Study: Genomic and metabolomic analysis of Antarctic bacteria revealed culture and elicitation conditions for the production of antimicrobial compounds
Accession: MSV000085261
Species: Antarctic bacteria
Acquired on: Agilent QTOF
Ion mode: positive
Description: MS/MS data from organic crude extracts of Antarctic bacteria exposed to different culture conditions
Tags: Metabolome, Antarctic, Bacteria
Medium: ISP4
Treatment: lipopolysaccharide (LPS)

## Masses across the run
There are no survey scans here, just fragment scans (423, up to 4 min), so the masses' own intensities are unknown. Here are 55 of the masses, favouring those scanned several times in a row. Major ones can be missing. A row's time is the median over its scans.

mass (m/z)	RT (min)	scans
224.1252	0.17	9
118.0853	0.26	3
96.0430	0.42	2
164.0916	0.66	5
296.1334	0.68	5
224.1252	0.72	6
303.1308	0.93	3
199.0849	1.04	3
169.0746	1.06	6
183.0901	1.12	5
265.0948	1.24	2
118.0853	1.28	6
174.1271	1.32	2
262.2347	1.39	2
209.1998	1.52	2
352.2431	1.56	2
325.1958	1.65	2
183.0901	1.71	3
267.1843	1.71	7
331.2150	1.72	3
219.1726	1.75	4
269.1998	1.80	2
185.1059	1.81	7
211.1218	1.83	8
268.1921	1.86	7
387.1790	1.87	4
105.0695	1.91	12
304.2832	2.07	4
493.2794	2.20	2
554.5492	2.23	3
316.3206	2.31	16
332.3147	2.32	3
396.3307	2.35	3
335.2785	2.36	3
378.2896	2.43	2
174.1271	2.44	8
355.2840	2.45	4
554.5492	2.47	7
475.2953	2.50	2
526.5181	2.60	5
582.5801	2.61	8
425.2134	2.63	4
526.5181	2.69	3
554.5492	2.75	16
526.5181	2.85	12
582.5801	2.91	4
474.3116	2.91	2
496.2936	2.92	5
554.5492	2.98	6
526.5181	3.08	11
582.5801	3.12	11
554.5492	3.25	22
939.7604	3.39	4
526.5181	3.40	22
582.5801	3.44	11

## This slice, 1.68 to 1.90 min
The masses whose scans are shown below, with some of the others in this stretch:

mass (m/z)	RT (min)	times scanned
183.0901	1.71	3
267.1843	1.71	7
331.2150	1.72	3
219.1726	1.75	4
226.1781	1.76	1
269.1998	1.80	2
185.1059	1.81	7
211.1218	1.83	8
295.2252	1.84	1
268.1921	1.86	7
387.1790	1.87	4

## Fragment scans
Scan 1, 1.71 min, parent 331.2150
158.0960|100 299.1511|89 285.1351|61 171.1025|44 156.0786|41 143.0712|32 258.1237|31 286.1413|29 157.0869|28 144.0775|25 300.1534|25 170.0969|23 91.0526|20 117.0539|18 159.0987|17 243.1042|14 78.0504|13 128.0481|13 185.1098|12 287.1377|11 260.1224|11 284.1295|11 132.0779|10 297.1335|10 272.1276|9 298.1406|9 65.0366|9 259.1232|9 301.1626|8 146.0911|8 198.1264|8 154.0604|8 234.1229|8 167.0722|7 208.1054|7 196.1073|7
Tentatively CN1C(=CC2=[N+](C)c3ccccc3C2(C)C)C(C)(C)c2ccccc21 (C23H27N2, [M]+). Much of the strong signal is not assigned to this ion.

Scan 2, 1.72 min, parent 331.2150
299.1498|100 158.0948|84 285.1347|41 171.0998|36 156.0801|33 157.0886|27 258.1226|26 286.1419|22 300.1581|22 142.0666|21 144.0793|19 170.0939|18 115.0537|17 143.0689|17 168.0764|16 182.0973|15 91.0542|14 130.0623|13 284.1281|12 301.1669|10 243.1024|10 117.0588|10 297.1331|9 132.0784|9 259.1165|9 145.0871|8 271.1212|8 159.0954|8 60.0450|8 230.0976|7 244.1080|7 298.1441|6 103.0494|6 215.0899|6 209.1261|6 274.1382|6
Best ion formula, uncertain: C23H27N2+. Much of the strong signal is not assigned to this ion.

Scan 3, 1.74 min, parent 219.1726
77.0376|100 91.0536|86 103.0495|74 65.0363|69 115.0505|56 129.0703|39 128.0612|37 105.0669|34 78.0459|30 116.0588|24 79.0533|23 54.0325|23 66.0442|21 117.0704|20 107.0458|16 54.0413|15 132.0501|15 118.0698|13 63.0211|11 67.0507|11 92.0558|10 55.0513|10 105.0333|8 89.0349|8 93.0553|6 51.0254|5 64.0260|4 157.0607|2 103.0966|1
Ion formula C15H23O+; adduct and structure open. A better scan would help confirm this. Much of the strong signal is not assigned to this ion.

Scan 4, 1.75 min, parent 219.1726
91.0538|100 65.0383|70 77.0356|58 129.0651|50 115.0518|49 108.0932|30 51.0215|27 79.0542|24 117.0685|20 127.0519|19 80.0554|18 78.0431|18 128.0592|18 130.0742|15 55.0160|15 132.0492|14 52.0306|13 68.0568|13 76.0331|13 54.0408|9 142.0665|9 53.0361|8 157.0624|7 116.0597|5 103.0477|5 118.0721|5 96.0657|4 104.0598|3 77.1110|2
Ion formula C15H23O+; adduct and structure open. A better scan would help confirm this. Much of the strong signal is not assigned to this ion.

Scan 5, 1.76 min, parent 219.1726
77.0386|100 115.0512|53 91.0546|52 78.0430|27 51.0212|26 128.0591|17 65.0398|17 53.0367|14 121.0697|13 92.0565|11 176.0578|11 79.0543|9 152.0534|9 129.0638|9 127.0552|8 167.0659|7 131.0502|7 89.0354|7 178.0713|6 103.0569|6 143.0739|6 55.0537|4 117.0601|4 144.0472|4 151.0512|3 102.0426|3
Ion formula C15H23O+; adduct and structure open. A better scan would help confirm this. Confidence 0.96.
Annotated peaks:
- 51.0212 C4H3+
- 55.0537 C4H7+
- 65.0398 C5H5+
- 77.0386 C6H5+
- 79.0543 C6H7+
- 91.0546 C7H7+

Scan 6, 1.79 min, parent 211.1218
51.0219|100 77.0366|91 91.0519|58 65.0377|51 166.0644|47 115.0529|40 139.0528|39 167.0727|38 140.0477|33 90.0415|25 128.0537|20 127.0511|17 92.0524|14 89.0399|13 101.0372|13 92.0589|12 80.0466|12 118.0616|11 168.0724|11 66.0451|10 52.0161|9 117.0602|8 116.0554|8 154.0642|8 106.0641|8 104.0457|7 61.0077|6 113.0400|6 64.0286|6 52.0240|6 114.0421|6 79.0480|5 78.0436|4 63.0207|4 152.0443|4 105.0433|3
C14H15N2+; most likely C14H14N2 as [M+H]+. No structure assigned. Confidence 0.89.
Structure candidates for C14H14N2 [M+H]+, most likely first:
- N,N-diphenylaziridin-1-amine, c1ccc(N(c2ccccc2)N2CC2)cc1 7%
- 2-ethenyl-1,1-diphenylhydrazine, C=CNN(c1ccccc1)c1ccccc1 5%
- none of these 88%
Annotated peaks:
- 51.0219 C4H3+
- 65.0377 C5H5+
- 89.0399 C7H5+
- 101.0372 C8H5+
- 106.0641 C7H8N+
- 115.0529 C9H7+ loss of C5H8N2
- 139.0528 C11H7+ loss of C3H8N2
- 140.0477 C10H6N+ loss of C4H9N
- 154.0642 C11H8N+ loss of C3H7N
- 166.0644 C12H8N+ loss of C2H7N

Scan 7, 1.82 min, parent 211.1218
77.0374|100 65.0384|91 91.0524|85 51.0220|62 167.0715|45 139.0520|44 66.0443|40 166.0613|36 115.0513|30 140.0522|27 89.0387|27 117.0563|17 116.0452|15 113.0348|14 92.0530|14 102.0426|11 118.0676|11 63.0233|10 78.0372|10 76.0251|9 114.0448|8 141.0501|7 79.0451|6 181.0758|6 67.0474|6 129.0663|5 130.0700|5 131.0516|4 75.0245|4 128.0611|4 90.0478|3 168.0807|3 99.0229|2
C14H15N2+; most likely C14H14N2 as [M+H]+. No structure assigned. Confidence 0.89.
Structure candidates for C14H14N2 [M+H]+, most likely first:
- N,N-diphenylaziridin-1-amine, c1ccc(N(c2ccccc2)N2CC2)cc1 7%
- 2-ethenyl-1,1-diphenylhydrazine, C=CNN(c1ccccc1)c1ccccc1 5%
- none of these 88%
Annotated peaks:
- 51.0220 C4H3+
- 63.0233 C5H3+
- 65.0384 C5H5+
- 77.0374 C6H5+
- 89.0387 C7H5+
- 91.0524 C7H7+
- 181.0758 C12H9N2+ loss of C2H6

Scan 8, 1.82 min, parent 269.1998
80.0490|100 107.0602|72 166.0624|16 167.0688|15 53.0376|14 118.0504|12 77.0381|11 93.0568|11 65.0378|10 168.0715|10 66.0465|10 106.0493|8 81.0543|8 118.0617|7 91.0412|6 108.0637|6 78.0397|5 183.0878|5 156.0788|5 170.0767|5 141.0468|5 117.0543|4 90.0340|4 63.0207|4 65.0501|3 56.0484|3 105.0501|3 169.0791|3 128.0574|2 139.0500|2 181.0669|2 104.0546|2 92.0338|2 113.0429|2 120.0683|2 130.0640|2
Likely 6PPD, CC(C)CC(C)Nc1ccc(Nc2ccccc2)cc1 (C18H24N2, [M+H]+). Confidence 0.88. Likely class: Organonitrogen compounds.
Structure candidates for C18H24N2 [M+H]+, most likely first:
- 6PPD, CC(C)CC(C)Nc1ccc(Nc2ccccc2)cc1 88%
- 4-N-hexan-2-yl-1-N-phenylbenzene-1,4-diamine, CCCCC(C)Nc1ccc(Nc2ccccc2)cc1 4%
- none of these 8%
Annotated peaks:
- 53.0376 C4H5+
- 65.0378 C5H5+
- 77.0381 C6H5+ phenyl
- 80.0490 C5H6N+
- 107.0602 C6H7N2+
- 156.0788 C11H10N+

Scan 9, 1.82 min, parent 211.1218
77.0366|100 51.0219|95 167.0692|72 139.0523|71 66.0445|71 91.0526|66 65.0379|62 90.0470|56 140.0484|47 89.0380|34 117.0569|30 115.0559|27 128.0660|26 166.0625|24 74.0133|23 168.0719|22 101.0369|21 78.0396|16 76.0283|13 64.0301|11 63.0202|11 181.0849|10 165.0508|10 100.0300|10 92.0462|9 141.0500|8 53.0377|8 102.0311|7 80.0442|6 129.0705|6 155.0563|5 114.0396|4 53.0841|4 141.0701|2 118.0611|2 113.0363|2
C14H15N2+; most likely C14H14N2 as [M+H]+. No structure assigned. Confidence 0.88.
Structure candidates for C14H14N2 [M+H]+, most likely first:
- N,N-diphenylaziridin-1-amine, c1ccc(N(c2ccccc2)N2CC2)cc1 7%
- 2-ethenyl-1,1-diphenylhydrazine, C=CNN(c1ccccc1)c1ccccc1 5%
- none of these 88%
Annotated peaks:
- 51.0219 C4H3+
- 53.0377 C4H5+
- 65.0379 C5H5+
- 89.0380 C7H5+
- 91.0526 C7H7+
- 101.0369 C8H5+
- 139.0523 C11H7+ loss of C3H8N2
- 140.0484 C10H6N+ loss of C4H9N

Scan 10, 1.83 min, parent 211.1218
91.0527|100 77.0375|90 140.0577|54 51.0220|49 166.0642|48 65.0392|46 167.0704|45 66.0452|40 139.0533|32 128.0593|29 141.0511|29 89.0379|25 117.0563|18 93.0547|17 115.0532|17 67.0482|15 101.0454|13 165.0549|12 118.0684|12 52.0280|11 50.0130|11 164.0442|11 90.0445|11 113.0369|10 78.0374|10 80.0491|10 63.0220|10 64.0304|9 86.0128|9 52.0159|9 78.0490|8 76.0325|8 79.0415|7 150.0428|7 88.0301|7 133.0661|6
C14H15N2+; most likely C14H14N2 as [M+H]+. No structure assigned. Confidence 0.86.
Structure candidates for C14H14N2 [M+H]+, most likely first:
- N,N-diphenylaziridin-1-amine, c1ccc(N(c2ccccc2)N2CC2)cc1 7%
- 2-ethenyl-1,1-diphenylhydrazine, C=CNN(c1ccccc1)c1ccccc1 5%
- none of these 88%
Annotated peaks:
- 51.0220 C4H3+
- 63.0220 C5H3+
- 65.0392 C5H5+
- 77.0375 C6H5+
- 80.0491 C5H6N+
- 89.0379 C7H5+
- 91.0527 C7H7+
- 113.0369 C9H5+ loss of C5H10N2
- 115.0532 C9H7+ loss of C5H8N2
- 139.0533 C11H7+ loss of C3H8N2
- 166.0642 C12H8N+ loss of C2H7N

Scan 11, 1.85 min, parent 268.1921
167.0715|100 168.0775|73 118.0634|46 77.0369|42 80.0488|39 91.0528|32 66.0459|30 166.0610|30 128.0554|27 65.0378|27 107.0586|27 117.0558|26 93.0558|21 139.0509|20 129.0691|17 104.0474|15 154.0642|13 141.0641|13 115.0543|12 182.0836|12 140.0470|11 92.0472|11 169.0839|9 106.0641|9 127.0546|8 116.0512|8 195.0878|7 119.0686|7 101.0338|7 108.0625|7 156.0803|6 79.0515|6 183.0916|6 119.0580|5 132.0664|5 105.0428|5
No confident match or formula.

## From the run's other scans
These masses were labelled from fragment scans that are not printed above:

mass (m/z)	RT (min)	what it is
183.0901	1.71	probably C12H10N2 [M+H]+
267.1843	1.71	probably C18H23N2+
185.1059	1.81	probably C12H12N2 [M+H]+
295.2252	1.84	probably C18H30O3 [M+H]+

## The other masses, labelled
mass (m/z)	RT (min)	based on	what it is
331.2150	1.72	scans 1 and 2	tentatively CN1C(=CC2=[N+](C)c3ccccc3C2(C)C)C(C)(C)c2ccccc21, C23H27N2 [M]+ (the spectrum may be mixed), usually a lab contaminant
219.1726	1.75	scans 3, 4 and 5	probably C15H23O+ (the spectrum may be mixed)
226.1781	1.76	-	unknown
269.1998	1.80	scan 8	likely 6PPD, C18H24N2 [M+H]+, usually a lab contaminant
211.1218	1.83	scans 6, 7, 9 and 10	probably C14H14N2 [M+H]+
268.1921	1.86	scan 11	unknown
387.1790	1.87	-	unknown